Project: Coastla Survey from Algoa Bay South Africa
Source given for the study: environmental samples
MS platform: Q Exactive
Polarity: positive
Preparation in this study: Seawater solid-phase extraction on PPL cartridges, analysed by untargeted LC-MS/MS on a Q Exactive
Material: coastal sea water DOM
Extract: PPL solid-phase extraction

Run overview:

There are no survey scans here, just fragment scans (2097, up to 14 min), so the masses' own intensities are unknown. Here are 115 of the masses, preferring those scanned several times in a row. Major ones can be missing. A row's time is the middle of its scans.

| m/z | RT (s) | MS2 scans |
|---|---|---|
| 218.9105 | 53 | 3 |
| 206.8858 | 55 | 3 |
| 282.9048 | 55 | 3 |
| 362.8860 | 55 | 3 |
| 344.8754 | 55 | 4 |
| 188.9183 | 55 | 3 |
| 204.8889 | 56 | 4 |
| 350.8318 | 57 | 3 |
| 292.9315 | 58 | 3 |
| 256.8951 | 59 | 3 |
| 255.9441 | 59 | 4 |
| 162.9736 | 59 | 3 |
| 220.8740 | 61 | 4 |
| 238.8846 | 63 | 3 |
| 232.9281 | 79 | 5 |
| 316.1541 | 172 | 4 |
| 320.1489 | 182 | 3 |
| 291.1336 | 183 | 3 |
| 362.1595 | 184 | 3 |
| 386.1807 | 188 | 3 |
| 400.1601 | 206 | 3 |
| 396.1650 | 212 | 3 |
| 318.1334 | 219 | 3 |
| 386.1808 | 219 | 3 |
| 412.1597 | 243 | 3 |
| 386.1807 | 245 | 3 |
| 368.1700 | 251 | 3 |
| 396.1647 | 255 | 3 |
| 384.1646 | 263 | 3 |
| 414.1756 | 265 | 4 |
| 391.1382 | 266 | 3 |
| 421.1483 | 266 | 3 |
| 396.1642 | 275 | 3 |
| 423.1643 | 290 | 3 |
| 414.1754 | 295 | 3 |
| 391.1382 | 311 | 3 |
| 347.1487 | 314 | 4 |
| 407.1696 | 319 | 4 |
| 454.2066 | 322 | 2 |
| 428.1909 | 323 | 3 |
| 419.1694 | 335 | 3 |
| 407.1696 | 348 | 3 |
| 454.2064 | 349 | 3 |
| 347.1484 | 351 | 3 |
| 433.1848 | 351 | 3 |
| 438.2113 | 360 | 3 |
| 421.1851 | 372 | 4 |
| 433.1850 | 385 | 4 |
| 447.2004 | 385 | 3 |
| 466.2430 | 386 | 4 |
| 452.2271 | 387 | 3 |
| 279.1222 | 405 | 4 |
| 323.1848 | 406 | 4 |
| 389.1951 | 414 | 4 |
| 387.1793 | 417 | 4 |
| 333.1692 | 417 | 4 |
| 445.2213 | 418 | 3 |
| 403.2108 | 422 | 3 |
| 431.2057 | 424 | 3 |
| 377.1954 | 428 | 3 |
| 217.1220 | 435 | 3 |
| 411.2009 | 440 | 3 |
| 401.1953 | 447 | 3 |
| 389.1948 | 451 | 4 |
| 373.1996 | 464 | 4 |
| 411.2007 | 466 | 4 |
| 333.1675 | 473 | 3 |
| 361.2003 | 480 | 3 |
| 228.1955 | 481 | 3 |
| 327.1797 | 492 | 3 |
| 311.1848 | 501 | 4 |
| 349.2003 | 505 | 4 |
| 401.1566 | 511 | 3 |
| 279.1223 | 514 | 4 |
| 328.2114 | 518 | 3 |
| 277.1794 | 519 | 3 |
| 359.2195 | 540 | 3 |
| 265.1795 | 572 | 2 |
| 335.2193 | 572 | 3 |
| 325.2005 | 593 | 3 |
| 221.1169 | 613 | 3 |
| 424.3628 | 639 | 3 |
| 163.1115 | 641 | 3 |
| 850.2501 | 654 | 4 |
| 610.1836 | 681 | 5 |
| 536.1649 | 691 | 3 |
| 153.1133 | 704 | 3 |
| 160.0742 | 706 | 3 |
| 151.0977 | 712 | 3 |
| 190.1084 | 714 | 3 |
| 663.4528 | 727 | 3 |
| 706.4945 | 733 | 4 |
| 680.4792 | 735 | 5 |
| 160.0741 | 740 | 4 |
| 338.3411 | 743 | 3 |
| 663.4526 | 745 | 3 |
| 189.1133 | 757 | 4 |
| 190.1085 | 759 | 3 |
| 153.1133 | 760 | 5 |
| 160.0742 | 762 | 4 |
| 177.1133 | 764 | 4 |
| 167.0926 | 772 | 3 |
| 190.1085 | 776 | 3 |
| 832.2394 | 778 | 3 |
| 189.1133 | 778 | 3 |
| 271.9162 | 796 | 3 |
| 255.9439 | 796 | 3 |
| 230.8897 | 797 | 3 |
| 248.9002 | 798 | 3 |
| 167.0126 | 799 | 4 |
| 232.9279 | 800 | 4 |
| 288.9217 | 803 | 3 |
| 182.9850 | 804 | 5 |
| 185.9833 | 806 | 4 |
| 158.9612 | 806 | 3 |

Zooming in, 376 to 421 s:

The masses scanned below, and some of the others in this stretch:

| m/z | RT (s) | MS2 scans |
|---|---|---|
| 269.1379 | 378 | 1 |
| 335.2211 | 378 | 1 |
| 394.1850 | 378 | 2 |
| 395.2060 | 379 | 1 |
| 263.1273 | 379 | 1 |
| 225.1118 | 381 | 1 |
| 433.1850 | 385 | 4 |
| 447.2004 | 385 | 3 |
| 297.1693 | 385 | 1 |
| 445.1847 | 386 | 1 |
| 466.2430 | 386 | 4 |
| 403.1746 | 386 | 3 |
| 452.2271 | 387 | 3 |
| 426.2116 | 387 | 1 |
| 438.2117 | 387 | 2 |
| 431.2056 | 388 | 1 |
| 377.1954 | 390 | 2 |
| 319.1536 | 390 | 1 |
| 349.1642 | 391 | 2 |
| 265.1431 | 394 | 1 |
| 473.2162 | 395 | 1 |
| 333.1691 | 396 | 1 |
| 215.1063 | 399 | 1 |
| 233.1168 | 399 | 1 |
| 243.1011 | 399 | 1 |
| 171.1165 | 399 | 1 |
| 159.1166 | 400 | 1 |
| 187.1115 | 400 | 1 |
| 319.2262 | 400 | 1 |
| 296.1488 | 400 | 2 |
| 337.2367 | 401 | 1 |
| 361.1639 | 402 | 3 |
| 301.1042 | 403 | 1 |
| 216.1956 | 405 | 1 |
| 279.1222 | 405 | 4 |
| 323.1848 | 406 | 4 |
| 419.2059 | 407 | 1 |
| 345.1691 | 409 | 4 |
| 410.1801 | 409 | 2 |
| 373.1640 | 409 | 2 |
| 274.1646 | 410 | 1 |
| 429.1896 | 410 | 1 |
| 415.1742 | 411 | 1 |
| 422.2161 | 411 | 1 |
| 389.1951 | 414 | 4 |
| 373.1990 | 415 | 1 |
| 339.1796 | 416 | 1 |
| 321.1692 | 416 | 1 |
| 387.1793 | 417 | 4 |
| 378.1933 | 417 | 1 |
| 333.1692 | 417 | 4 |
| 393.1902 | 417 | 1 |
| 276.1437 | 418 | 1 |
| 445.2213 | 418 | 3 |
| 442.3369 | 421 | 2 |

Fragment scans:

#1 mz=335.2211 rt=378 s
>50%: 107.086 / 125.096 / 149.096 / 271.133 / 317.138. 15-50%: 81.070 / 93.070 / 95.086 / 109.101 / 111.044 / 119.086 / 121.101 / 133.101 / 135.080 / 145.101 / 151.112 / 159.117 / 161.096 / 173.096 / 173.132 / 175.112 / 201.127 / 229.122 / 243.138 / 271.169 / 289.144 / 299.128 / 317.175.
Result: Likely formula C20H30O4 ([M+H]+, ion C20H31O4+). Estimated probability 0.84.
Annotated peaks: 81.070: C6H9+ | 93.070: C7H9+ | 95.086: C7H11+ | 107.086: C8H11+ | 109.101: C8H13+ | 111.044: C6H7O2+ | 119.086: C9H11+ | 121.101: C9H13+ | 125.096: C8H13O+ | 145.101: C11H13+ loss of C9H18O4 | 149.096: C10H13O+ loss of C10H18O3 | 151.112: C10H15O+ loss of C10H16O3 | 159.117: C12H15+ loss of C8H16O4 | 173.096: C12H13O+ loss of C8H18O3 | 173.132: C13H17+ loss of C7H14O4 | 175.112: C12H15O+ loss of C8H16O3 | 201.127: C14H17O+ loss of C6H14O3 | 271.169: C18H23O2+

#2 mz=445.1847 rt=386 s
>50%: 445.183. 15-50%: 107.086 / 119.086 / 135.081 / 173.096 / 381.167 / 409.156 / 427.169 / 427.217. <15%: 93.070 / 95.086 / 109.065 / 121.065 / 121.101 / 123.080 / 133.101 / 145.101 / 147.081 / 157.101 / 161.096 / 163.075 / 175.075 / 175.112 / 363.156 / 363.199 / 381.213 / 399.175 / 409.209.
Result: Losses from the precursor: HCl to 409.209. Small ions: 157.101 C12H13+, 145.101 C11H13+, 123.080 C8H11O+, 121.101 C9H13+, 121.065 C8H9O+, 119.086 C9H11+, 109.065 C7H9O+, 107.086 C8H11+, 95.086 C7H11+, 93.070 C7H9+.

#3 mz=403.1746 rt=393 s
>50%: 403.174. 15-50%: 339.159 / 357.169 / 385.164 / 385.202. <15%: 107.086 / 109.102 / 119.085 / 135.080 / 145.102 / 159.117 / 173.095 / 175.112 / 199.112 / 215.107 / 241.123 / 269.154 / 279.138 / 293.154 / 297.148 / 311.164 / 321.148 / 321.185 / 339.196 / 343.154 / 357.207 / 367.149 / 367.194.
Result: Likely formula C22H26O7 ([M+H]+, ion C22H27O7+). This scan alone may not settle the call. Estimated probability 0.77.
Annotated peaks: 107.086: C8H11+ | 109.102: C8H13+ | 119.085: C9H11+ | 145.102: C11H13+ | 159.117: C12H15+ | 175.112: C12H15O+ | 199.112: C14H15O+ | 215.107: C14H15O2+ loss of C8H12O5 | 241.123: C16H17O2+ loss of C6H10O5 | 269.154: C18H21O2+ loss of C4H6O5 | 279.138: C19H19O2+ loss of C3H8O5 | 293.154: C20H21O2+ loss of C2H6O5 | 297.148: C19H21O3+ loss of C3H6O4 | 311.164: C20H23O3+ loss of C2H4O4 | 339.159: C21H23O4+ loss of CH2O2 + H2O | 343.154: C20H23O5+ loss of C2H4O2 | 357.169: C21H25O5+ loss of CH2O2 | 403.174: precursor

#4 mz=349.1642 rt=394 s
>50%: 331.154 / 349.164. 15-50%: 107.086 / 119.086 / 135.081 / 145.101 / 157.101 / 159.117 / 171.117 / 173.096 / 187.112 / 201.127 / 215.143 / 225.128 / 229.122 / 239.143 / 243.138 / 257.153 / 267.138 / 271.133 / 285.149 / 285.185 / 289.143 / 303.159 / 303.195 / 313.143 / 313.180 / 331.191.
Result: Likely formula C19H24O6 ([M+H]+, ion C19H25O6+). Estimated probability 0.86.
Annotated peaks: 107.086: C8H11+ | 119.086: C9H11+ | 145.101: C11H13+ | 157.101: C12H13+ loss of C7H12O6 | 159.117: C12H15+ loss of C7H10O6 | 171.117: C13H15+ loss of C6H10O6 | 173.096: C12H13O+ loss of C7H12O5 | 187.112: C13H15O+ loss of C6H10O5 | 201.127: C14H17O+ loss of C5H8O5 | 215.143: C15H19O+ loss of C4H6O5 | 225.128: C16H17O+ loss of C3H8O5 | 229.122: C15H17O2+ loss of C4H8O4 | 239.143: C17H19O+ loss of C2H6O5 | 243.138: C16H19O2+ loss of C3H6O4 | 257.153: C17H21O2+ loss of C2H4O4 | 267.138: C18H19O2+ | 271.133: C17H19O3+ loss of C2H6O3 | 285.149: C18H21O3+ loss of CH2O2 + H2O | 289.143: C17H21O4+ loss of C2H4O2 | 303.159: C18H23O4+ loss of CH2O2 | 313.143: C19H21O4+ loss of 2 H2O | 331.154: C19H23O5+ loss of H2O | 349.164: precursor

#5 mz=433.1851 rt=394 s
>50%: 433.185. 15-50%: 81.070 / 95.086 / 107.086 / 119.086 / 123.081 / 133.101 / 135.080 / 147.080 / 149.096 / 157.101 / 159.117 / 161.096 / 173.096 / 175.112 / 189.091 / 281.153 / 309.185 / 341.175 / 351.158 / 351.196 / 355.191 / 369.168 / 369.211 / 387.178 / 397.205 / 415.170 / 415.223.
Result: Likely formula C23H28O8 ([M+H]+, ion C23H29O8+). Estimated probability 0.76.
Annotated peaks: 81.070: C6H9+ | 95.086: C7H11+ | 107.086: C8H11+ | 119.086: C9H11+ | 123.081: C8H11O+ | 147.080: C10H11O+ | 149.096: C10H13O+ | 157.101: C12H13+ | 159.117: C12H15+ | 173.096: C12H13O+ | 175.112: C12H15O+ | 189.091: C12H13O2+ | 281.153: C19H21O2+ loss of C4H8O6 | 309.185: C21H25O2+ loss of C2H4O6 | 341.175: C21H25O4+ loss of C2H4O4 | 355.191: C22H27O4+ loss of CH2O4 | 433.185: precursor

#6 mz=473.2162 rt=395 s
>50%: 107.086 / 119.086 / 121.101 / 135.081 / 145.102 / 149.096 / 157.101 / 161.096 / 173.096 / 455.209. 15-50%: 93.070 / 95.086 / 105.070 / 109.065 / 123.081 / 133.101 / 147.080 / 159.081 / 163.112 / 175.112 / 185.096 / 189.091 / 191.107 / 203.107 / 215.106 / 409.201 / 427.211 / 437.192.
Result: The ion is C26H33O8+. Estimated probability 0.99.
Annotated peaks: 93.070: C7H9+ | 95.086: C7H11+ | 105.070: C8H9+ | 107.086: C8H11+ | 109.065: C7H9O+ | 119.086: C9H11+ | 121.101: C9H13+ | 123.081: C8H11O+ | 145.102: C11H13+ | 147.080: C10H11O+ | 149.096: C10H13O+ | 157.101: C12H13+ | 159.081: C11H11O+ | 163.112: C11H15O+ | 173.096: C12H13O+ | 175.112: C12H15O+ | 185.096: C13H13O+ | 189.091: C12H13O2+ | 191.107: C12H15O2+ | 203.107: C13H15O2+ | 215.106: C14H15O2+ | 409.201: C25H29O5+ loss of CH2O2 + H2O | 427.211: C25H31O6+ loss of CH2O2
Structure candidates for C26H32O8 [M+H]+, most likely first: Terretonin A, C=C1CC2C3(C)CCC(=O)C(C)(C)C3=C(O)C(=O)C2(C)C2C(=O)OC(C)(C(=O)OC)C(=O)C12C (25%) | other (75%)

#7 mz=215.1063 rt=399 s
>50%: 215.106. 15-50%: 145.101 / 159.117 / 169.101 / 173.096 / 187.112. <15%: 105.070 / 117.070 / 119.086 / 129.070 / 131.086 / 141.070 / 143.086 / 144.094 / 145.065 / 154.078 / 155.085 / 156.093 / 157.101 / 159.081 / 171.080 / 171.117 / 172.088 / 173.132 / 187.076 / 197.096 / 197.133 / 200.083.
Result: The ion is C14H15O2+. Estimated probability 1.00.
Annotated peaks: 105.070: C8H9+ loss of C6H6O2 | 117.070: C9H9+ loss of C5H6O2 | 119.086: C9H11+ loss of C5H4O2 | 129.070: C10H9+ loss of C4H6O2 | 131.086: C10H11+ loss of C4H4O2 | 141.070: C11H9+ loss of C3H6O2 | 143.086: C11H11+ loss of C3H4O2 | 144.094: C11H12+• | 145.065: C10H9O+ loss of C4H6O | 145.101: C11H13+ loss of C3H2O2 | 154.078: C12H10+• | 155.085: C12H11+ loss of C2H4O2 | 156.093: C12H12+• | 157.101: C12H13+ loss of C2H2O2 | 159.081: C11H11O+ loss of C3H4O | 159.117: C12H15+ loss of C2O2 | 169.101: C13H13+ loss of CH2O2 | 171.080: C12H11O+ loss of C2H4O | 171.117: C13H15+ loss of CO2 | 172.088: C12H12O+• | 173.096: C12H13O+ loss of C2H2O | 187.076: C12H11O2+ loss of C2H4 | 187.112: C13H15O+ loss of CO | 197.096: C14H13O+ loss of H2O | 200.083: C13H12O2+• | 215.106: precursor

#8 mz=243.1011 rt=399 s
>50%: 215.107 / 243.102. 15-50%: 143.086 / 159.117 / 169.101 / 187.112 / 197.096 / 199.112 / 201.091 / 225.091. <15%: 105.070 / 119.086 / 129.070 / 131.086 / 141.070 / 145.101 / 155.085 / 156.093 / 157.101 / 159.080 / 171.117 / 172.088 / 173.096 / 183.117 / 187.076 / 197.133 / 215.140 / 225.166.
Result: The ion is C15H15O3+. Estimated probability 1.00.
Annotated peaks: 105.070: C8H9+ loss of C7H6O3 | 119.086: C9H11+ loss of C6H4O3 | 129.070: C10H9+ loss of C5H6O3 | 131.086: C10H11+ loss of C5H4O3 | 141.070: C11H9+ loss of C4H6O3 | 143.086: C11H11+ loss of C4H4O3 | 145.101: C11H13+ loss of C4H2O3 | 155.085: C12H11+ loss of C3H4O3 | 156.093: C12H12+• | 157.101: C12H13+ loss of C3H2O3 | 159.080: C11H11O+ loss of C4H4O2 | 159.117: C12H15+ loss of C3O3 | 169.101: C13H13+ loss of C2H2O3 | 171.117: C13H15+ loss of C2O3 | 172.088: C12H12O+• | 173.096: C12H13O+ loss of C3H2O2 | 187.076: C12H11O2+ loss of C3H4O | 187.112: C13H15O+ loss of C2O2 | 197.096: C14H13O+ loss of CH2O2 | 199.112: C14H15O+ loss of CO2 | 201.091: C13H13O2+ loss of C2H2O | 215.107: C14H15O2+ loss of CO | 225.091: C15H13O2+ loss of H2O | 243.102: precursor

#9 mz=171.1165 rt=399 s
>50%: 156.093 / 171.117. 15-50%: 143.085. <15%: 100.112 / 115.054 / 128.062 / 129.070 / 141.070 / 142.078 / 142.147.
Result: The ion is C13H15+. Estimated probability 0.99.
Annotated peaks: 115.054: C9H7+ loss of C4H8 | 128.062: C10H8+• | 129.070: C10H9+ loss of C3H6 | 141.070: C11H9+ loss of C2H6 | 143.085: C11H11+ loss of C2H4 | 156.093: C12H12+• | 171.117: precursor

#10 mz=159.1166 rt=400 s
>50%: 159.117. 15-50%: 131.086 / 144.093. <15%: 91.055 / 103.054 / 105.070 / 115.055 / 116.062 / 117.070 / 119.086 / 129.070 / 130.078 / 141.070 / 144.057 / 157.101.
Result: The ion is C12H15+. Estimated probability 1.00.
Annotated peaks: 91.055: C7H7+ loss of C5H8 | 103.054: C8H7+ loss of C4H8 | 105.070: C8H9+ loss of C4H6 | 115.055: C9H7+ loss of C3H8 | 117.070: C9H9+ loss of C3H6 | 119.086: C9H11+ loss of C3H4 | 129.070: C10H9+ loss of C2H6 | 131.086: C10H11+ loss of C2H4 | 144.093: C11H12+• | 159.117: precursor

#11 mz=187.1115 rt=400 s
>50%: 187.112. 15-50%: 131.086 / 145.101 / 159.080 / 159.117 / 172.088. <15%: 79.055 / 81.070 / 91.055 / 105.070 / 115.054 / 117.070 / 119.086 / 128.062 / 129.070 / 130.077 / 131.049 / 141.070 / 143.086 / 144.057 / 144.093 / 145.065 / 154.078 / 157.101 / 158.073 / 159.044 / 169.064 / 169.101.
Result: The ion is C13H15O+. Estimated probability 0.99.
Annotated peaks: 79.055: C6H7+ loss of C7H8O | 81.070: C6H9+ loss of C7H6O | 91.055: C7H7+ loss of C6H8O | 105.070: C8H9+ loss of C5H6O | 115.054: C9H7+ loss of C4H8O | 117.070: C9H9+ loss of C4H6O | 119.086: C9H11+ loss of C4H4O | 129.070: C10H9+ loss of C3H6O | 131.049: C9H7O+ loss of C4H8 | 131.086: C10H11+ loss of C3H4O | 141.070: C11H9+ loss of C2H6O | 143.086: C11H11+ loss of C2H4O | 144.093: C11H12+• | 145.065: C10H9O+ loss of C3H6 | 145.101: C11H13+ loss of C2H2O | 157.101: C12H13+ loss of CH2O | 159.080: C11H11O+ loss of C2H4 | 159.117: C12H15+ loss of CO | 169.101: C13H13+ loss of H2O | 172.088: C12H12O+• | 187.112: precursor

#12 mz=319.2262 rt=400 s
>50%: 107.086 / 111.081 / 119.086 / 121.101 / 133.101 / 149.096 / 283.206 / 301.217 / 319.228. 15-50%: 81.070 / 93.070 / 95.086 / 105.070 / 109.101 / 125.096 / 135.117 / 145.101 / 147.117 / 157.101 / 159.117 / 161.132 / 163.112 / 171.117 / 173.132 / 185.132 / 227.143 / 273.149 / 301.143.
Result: The ion is C20H31O3+. Estimated probability 1.00.
Annotated peaks: 81.070: C6H9+ | 93.070: C7H9+ | 95.086: C7H11+ | 105.070: C8H9+ | 107.086: C8H11+ | 109.101: C8H13+ | 111.081: C7H11O+ | 119.086: C9H11+ | 121.101: C9H13+ loss of C11H18O3 | 125.096: C8H13O+ loss of C12H18O2 | 135.117: C10H15+ loss of C10H16O3 | 145.101: C11H13+ loss of C9H18O3 | 147.117: C11H15+ loss of C9H16O3 | 149.096: C10H13O+ loss of C10H18O2 | 157.101: C12H13+ loss of C8H18O3 | 159.117: C12H15+ loss of C8H16O3 | 161.132: C12H17+ loss of C8H14O3 | 163.112: C11H15O+ loss of C9H16O2 | 171.117: C13H15+ loss of C7H16O3 | 173.132: C13H17+ loss of C7H14O3 | 185.132: C14H17+ loss of C6H14O3 | 283.206: C20H27O+ loss of 2 H2O | 301.217: C20H29O2+ loss of H2O | 319.228: precursor

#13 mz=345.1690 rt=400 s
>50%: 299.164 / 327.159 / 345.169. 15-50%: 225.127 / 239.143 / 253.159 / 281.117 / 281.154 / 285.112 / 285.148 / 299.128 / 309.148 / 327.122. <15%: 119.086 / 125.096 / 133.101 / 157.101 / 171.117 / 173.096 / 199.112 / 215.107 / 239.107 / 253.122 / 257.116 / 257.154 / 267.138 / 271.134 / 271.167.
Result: The ion is C20H25O5+. Estimated probability 1.00.
Annotated peaks: 119.086: C9H11+ | 125.096: C8H13O+ | 157.101: C12H13+ loss of C8H12O5 | 171.117: C13H15+ loss of C7H10O5 | 173.096: C12H13O+ loss of C8H12O4 | 199.112: C14H15O+ loss of C6H10O4 | 215.107: C14H15O2+ loss of C6H10O3 | 225.127: C16H17O+ loss of C4H8O4 | 239.107: C16H15O2+ loss of C4H10O3 | 239.143: C17H19O+ loss of C3H6O4 | 253.159: C18H21O+ loss of C2H4O4 | 257.154: C17H21O2+ loss of C3H4O3 | 267.138: C18H19O2+ loss of C2H6O3 | 271.134: C17H19O3+ loss of C3H6O2 | 281.117: C18H17O3+ | 281.154: C19H21O2+ loss of CH2O2 + H2O | 285.112: C17H17O4+ loss of C3H8O | 285.148: C18H21O3+ loss of C2H4O2 | 299.128: C18H19O4+ loss of C2H6O | 299.164: C19H23O3+ loss of CH2O2 | 309.148: C20H21O3+ loss of 2 H2O | 327.159: C20H23O4+ loss of H2O | 345.169: precursor

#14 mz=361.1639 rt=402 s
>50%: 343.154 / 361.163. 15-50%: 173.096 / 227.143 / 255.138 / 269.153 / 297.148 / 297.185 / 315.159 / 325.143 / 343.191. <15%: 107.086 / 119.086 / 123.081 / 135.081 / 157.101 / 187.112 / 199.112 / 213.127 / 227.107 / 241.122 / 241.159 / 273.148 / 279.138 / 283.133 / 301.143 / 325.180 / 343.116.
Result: The ion is C20H25O6+. Estimated probability 1.00.
Annotated peaks: 107.086: C8H11+ | 119.086: C9H11+ | 123.081: C8H11O+ | 157.101: C12H13+ | 173.096: C12H13O+ loss of C8H12O5 | 187.112: C13H15O+ loss of C7H10O5 | 199.112: C14H15O+ loss of C6H10O5 | 227.107: C15H15O2+ loss of C5H10O4 | 227.143: C16H19O+ loss of C4H6O5 | 241.159: C17H21O+ loss of C3H4O5 | 255.138: C17H19O2+ loss of C3H6O4 | 269.153: C18H21O2+ loss of C2H4O4 | 273.148: C17H21O3+ loss of C3H4O3 | 279.138: C19H19O2+ | 283.133: C18H19O3+ loss of C2H6O3 | 297.148: C19H21O3+ loss of CH2O2 + H2O | 301.143: C18H21O4+ loss of C2H4O2 | 315.159: C19H23O4+ loss of CH2O2 | 325.143: C20H21O4+ loss of 2 H2O | 343.154: C20H23O5+ loss of H2O | 361.163: precursor

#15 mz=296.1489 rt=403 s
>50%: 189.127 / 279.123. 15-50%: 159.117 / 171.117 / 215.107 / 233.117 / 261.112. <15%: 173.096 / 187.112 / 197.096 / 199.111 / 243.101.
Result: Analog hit: Ambrosic acid | C=C(C(=O)O)C1CC2(C)C(=O)CCC23OC1CC3C | [M+NH4]+ | delta +13.9793 | +O -H2. (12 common, 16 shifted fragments) Ion C15H22NO5+, neutral C15H18O5. The link is tentative.
Annotated peaks: 159.117: C12H15+ loss of C3H7NO5 | 173.096: C12H13O+ loss of C3H9NO4 | 187.112: C13H15O+ loss of C2H7NO4 | 197.096: C14H13O+ | 215.107: C14H15O2+ | 233.117: C14H17O3+ loss of CH5NO2 | 243.101: C15H15O3+ loss of 2 H2O + NH3 | 261.112: C15H17O4+ loss of H2O + NH3 | 279.123: C15H19O5+ loss of NH3

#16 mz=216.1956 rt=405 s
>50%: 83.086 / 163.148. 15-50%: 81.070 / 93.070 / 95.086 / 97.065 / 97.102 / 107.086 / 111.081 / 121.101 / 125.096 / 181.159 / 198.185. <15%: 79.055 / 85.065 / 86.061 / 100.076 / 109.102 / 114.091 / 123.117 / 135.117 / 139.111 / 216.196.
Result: The ion is C12H26NO2+. Estimated probability 1.00.
Annotated peaks: 79.055: C6H7+ | 81.070: C6H9+ | 83.086: C6H11+ loss of C6H15NO2 | 85.065: C5H9O+ loss of C7H17NO | 86.061: C4H8NO+ loss of C8H18O | 93.070: C7H9+ | 95.086: C7H11+ | 97.065: C6H9O+ | 97.102: C7H13+ loss of C5H13NO2 | 100.076: C5H10NO+ loss of C7H16O | 107.086: C8H11+ | 109.102: C8H13+ | 111.081: C7H11O+ | 114.091: C6H12NO+ loss of C6H14O | 121.101: C9H13+ | 123.117: C9H15+ | 135.117: C10H15+ | 139.111: C9H15O+ | 163.148: C12H19+ loss of 2 H2O + NH3 | 181.159: C12H21O+ loss of H2O + NH3 | 198.185: C12H24NO+ loss of H2O | 216.196: precursor

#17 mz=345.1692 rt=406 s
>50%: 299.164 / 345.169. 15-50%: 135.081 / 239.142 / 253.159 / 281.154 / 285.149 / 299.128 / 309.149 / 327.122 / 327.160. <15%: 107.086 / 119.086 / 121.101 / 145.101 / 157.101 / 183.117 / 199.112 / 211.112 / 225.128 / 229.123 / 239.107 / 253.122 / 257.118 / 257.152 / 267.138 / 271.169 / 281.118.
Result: The ion is C20H25O5+. Estimated probability 1.00.
Annotated peaks: 107.086: C8H11+ | 119.086: C9H11+ | 121.101: C9H13+ | 145.101: C11H13+ | 157.101: C12H13+ loss of C8H12O5 | 183.117: C14H15+ loss of C6H10O5 | 199.112: C14H15O+ loss of C6H10O4 | 211.112: C15H15O+ loss of C5H10O4 | 225.128: C16H17O+ loss of C4H8O4 | 229.123: C15H17O2+ loss of C5H8O3 | 239.107: C16H15O2+ loss of C4H10O3 | 253.122: C17H17O2+ loss of C3H8O3 | 253.159: C18H21O+ loss of C2H4O4 | 257.118: C16H17O3+ loss of C4H8O2 | 267.138: C18H19O2+ loss of C2H6O3 | 271.169: C18H23O2+ loss of C2H2O3 | 281.118: C18H17O3+ | 281.154: C19H21O2+ loss of CH2O2 + H2O | 285.149: C18H21O3+ loss of C2H4O2 | 299.128: C18H19O4+ loss of C2H6O | 299.164: C19H23O3+ loss of CH2O2 | 309.149: C20H21O3+ loss of 2 H2O | 327.160: C20H23O4+ loss of H2O | 345.169: precursor

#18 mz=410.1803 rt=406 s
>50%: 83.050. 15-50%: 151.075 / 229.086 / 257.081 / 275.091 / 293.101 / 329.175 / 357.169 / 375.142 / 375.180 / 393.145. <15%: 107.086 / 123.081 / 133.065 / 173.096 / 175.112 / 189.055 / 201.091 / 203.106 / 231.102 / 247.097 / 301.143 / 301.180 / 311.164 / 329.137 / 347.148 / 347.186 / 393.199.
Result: Likely formula C20H24O8 ([M+NH4]+, ion C20H28NO8+). Estimated probability 0.99.
Annotated peaks: 83.050: C5H7O+ | 107.086: C8H11+ | 123.081: C8H11O+ | 133.065: C9H9O+ | 151.075: C9H11O2+ | 173.096: C12H13O+ | 175.112: C12H15O+ | 189.055: C11H9O3+ | 201.091: C13H13O2+ | 203.106: C13H15O2+ | 229.086: C14H13O3+ loss of C6H15NO5 | 231.102: C14H15O3+ loss of C6H13NO5 | 247.097: C14H15O4+ loss of C6H13NO4 | 275.091: C15H15O5+ loss of C5H13NO3 | 301.143: C18H21O4+ loss of C2H7NO4 | 301.180: C19H25O3+ loss of CH3NO5

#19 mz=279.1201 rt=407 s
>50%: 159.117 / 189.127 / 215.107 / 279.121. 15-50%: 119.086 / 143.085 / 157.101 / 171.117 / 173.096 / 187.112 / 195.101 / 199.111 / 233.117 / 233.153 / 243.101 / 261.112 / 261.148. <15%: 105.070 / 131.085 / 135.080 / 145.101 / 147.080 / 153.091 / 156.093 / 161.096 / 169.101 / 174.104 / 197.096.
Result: Elutes with scan 15, and together they fit one molecule, C15H18O5, as [M+NH4]+ there and [M+H]+ here. From this scan alone: The ion is C13H20NaO5+. This ion alone may not settle the call. Estimated probability 0.90.
Annotated peaks: 105.070: C8H9+ loss of C5H11NaO5 | 119.086: C9H11+ loss of C4H9NaO5 | 131.085: C10H11+ | 143.085: C11H11+ | 145.101: C11H13+ | 147.080: C10H11O+ | 153.091: C9H13O2+ loss of C4H7NaO3 | 156.093: C12H12+• | 157.101: C12H13+ | 159.117: C12H15+ | 173.096: C12H13O+ | 174.104: C12H14O+• | 187.112: C13H15O+ | 195.101: C11H15O3+ loss of C2H5NaO2 | 279.121: precursor

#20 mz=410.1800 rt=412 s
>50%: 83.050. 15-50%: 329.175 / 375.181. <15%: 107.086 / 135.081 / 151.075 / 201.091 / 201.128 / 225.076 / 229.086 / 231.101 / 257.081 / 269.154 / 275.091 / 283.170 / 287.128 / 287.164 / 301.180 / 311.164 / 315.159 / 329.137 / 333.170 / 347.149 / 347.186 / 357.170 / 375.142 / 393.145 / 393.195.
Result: Likely formula C20H24O8 ([M+NH4]+, ion C20H28NO8+). Estimated probability 0.97.
Annotated peaks: 83.050: C5H7O+ | 107.086: C8H11+ | 151.075: C9H11O2+ | 201.091: C13H13O2+ | 201.128: C14H17O+ | 225.076: C11H13O5+ loss of C9H15NO3 | 229.086: C14H13O3+ loss of C6H15NO5 | 269.154: C18H21O2+ loss of C2H7NO6 | 275.091: C15H15O5+ loss of C5H13NO3 | 283.170: C19H23O2+ loss of CH5NO6 | 287.128: C17H19O4+ loss of C3H9NO4 | 287.164: C18H23O3+ loss of C2H5NO5 | 301.180: C19H25O3+ loss of CH3NO5 | 315.159: C19H23O4+ loss of CH5NO4 | 333.170: C19H25O5+ loss of CH3NO3 | 347.149: C19H23O6+ loss of CH5NO2

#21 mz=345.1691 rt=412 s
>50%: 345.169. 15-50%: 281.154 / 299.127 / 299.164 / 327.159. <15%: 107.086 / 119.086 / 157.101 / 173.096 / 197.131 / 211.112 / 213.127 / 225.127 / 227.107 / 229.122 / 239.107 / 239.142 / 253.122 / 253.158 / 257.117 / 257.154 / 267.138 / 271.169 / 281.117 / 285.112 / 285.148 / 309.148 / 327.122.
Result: The ion is C20H25O5+. Estimated probability 1.00.
Annotated peaks: 107.086: C8H11+ | 119.086: C9H11+ | 157.101: C12H13+ loss of C8H12O5 | 173.096: C12H13O+ loss of C8H12O4 | 211.112: C15H15O+ loss of C5H10O4 | 213.127: C15H17O+ loss of C5H8O4 | 225.127: C16H17O+ loss of C4H8O4 | 227.107: C15H15O2+ loss of C5H10O3 | 229.122: C15H17O2+ loss of C5H8O3 | 239.107: C16H15O2+ loss of C4H10O3 | 253.122: C17H17O2+ loss of C3H8O3 | 253.158: C18H21O+ loss of C2H4O4 | 257.117: C16H17O3+ loss of C4H8O2 | 257.154: C17H21O2+ loss of C3H4O3 | 267.138: C18H19O2+ loss of C2H6O3 | 271.169: C18H23O2+ loss of C2H2O3 | 281.117: C18H17O3+ | 281.154: C19H21O2+ loss of CH2O2 + H2O | 285.112: C17H17O4+ loss of C3H8O | 285.148: C18H21O3+ loss of C2H4O2 | 299.127: C18H19O4+ loss of C2H6O | 299.164: C19H23O3+ loss of CH2O2 | 309.148: C20H21O3+ loss of 2 H2O | 327.159: C20H23O4+ loss of H2O | 345.169: precursor

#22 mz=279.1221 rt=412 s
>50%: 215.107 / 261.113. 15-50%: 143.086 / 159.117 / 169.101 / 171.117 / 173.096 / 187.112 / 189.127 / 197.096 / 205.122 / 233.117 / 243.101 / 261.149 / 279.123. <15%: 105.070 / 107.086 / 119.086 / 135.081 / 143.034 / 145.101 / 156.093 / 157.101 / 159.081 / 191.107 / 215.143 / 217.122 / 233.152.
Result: Elutes with scan 15, and together they fit one molecule, C15H18O5, as [M+NH4]+ there and [M+H]+ here. The ion is then C15H19O5+.
Annotated peaks: 105.070: C8H9+ loss of C7H10O5 | 107.086: C8H11+ loss of C7H8O5 | 119.086: C9H11+ loss of C6H8O5 | 143.086: C11H11+ loss of C4H8O5 | 145.101: C11H13+ loss of C4H6O5 | 157.101: C12H13+ loss of C3H6O5 | 159.081: C11H11O+ loss of C4H8O4 | 159.117: C12H15+ loss of C3H4O5 | 169.101: C13H13+ loss of C2H6O5 | 171.117: C13H15+ loss of C2H4O5 | 173.096: C12H13O+ loss of C3H6O4 | 187.112: C13H15O+ loss of C2H4O4 | 189.127: C13H17O+ loss of C2H2O4 | 197.096: C14H13O+ | 205.122: C13H17O2+ loss of C2H2O3 | 215.107: C14H15O2+ loss of CH2O2 + H2O | 217.122: C14H17O2+ loss of CH2O3 | 233.117: C14H17O3+ loss of CH2O2 | 243.101: C15H15O3+ loss of 2 H2O | 261.113: C15H17O4+ loss of H2O | 279.123: precursor

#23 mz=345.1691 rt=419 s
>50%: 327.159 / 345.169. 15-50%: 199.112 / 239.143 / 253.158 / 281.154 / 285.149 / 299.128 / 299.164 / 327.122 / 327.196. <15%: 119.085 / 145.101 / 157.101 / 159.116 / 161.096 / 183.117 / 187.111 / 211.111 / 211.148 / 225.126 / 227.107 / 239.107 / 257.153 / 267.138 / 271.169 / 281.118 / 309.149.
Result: The ion is C20H25O5+. Estimated probability 1.00.
Annotated peaks: 119.085: C9H11+ | 145.101: C11H13+ | 157.101: C12H13+ loss of C8H12O5 | 159.116: C12H15+ loss of C8H10O5 | 183.117: C14H15+ loss of C6H10O5 | 187.111: C13H15O+ loss of C7H10O4 | 199.112: C14H15O+ loss of C6H10O4 | 211.111: C15H15O+ loss of C5H10O4 | 211.148: C16H19+ loss of C4H6O5 | 227.107: C15H15O2+ loss of C5H10O3 | 239.107: C16H15O2+ loss of C4H10O3 | 239.143: C17H19O+ loss of C3H6O4 | 253.158: C18H21O+ loss of C2H4O4 | 267.138: C18H19O2+ loss of C2H6O3 | 271.169: C18H23O2+ loss of C2H2O3 | 281.118: C18H17O3+ | 281.154: C19H21O2+ loss of CH2O2 + H2O | 285.149: C18H21O3+ loss of C2H4O2 | 299.128: C18H19O4+ loss of C2H6O | 299.164: C19H23O3+ loss of CH2O2 | 309.149: C20H21O3+ loss of 2 H2O | 327.159: C20H23O4+ loss of H2O | 345.169: precursor

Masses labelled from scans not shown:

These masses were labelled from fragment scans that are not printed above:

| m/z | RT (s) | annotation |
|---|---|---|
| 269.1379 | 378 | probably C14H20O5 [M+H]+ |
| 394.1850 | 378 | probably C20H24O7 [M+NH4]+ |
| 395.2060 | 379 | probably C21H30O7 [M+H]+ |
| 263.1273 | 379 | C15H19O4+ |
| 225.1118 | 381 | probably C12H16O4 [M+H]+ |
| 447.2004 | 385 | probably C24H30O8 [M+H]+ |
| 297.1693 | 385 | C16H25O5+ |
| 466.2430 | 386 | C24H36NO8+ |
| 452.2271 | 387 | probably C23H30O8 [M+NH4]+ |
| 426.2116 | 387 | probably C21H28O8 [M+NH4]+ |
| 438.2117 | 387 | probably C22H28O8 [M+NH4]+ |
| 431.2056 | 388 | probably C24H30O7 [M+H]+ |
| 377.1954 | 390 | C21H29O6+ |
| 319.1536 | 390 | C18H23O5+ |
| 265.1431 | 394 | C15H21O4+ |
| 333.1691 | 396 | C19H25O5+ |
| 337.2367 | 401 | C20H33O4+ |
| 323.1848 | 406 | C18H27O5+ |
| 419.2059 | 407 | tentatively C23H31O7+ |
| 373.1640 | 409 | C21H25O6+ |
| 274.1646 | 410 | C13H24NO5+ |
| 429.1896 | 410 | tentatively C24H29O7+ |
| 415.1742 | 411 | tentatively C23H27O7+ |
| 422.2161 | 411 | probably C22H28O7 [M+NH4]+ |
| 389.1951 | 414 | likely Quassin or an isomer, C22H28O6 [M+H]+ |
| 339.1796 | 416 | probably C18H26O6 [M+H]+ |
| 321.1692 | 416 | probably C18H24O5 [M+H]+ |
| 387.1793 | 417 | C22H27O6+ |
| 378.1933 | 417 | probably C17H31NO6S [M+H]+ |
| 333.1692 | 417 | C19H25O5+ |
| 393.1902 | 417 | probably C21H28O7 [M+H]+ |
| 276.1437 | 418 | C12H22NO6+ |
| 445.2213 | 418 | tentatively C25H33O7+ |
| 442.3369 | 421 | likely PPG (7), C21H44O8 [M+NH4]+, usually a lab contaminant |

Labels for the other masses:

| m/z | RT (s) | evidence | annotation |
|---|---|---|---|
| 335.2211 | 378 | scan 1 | probably C20H30O4 [M+H]+ |
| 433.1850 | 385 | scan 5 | probably C23H28O8 [M+H]+ |
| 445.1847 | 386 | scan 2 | unknown |
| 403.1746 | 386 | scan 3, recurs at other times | probably C22H26O7 [M+H]+ (perhaps background, or a peak's tail) |
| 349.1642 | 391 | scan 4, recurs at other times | probably C19H24O6 [M+H]+ (perhaps background, or a peak's tail) |
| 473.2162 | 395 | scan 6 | C26H33O8+ |
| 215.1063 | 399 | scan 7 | C14H15O2+ |
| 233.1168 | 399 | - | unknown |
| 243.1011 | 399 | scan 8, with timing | probably [M+H-2H2O]+ of the molecule that gives 296.1488 (C15H18O5) |
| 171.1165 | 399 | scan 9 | C13H15+ |
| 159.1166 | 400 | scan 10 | C12H15+ |
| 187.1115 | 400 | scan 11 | C13H15O+ |
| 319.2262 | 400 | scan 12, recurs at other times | C20H31O3+ (perhaps background, or a peak's tail) |
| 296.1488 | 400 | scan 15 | probably C15H18O5 [M+NH4]+ |
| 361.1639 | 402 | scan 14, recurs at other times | C20H25O6+ (perhaps background, or a peak's tail) |
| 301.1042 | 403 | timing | probably [M+Na]+ of the molecule that gives 296.1488 (C15H18O5) |
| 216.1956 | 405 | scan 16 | C12H26NO2+ |
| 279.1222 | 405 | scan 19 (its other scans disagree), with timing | probably C13H20NaO5+, though it may just be [M+H]+ of the molecule that gives 296.1488 (C15H18O5) |
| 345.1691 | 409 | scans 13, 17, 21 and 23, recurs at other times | C20H25O5+ (perhaps background, or a peak's tail) |
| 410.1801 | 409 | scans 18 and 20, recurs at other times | probably C20H24O8 [M+NH4]+ (perhaps background, or a peak's tail) |
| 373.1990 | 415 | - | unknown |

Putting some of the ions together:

- At 400 s, 3 masses probably come from one molecule, C15H18O5: 296.1488 [M+NH4]+, 301.1042 [M+Na]+ and 243.1011 [M+H-2H2O]+.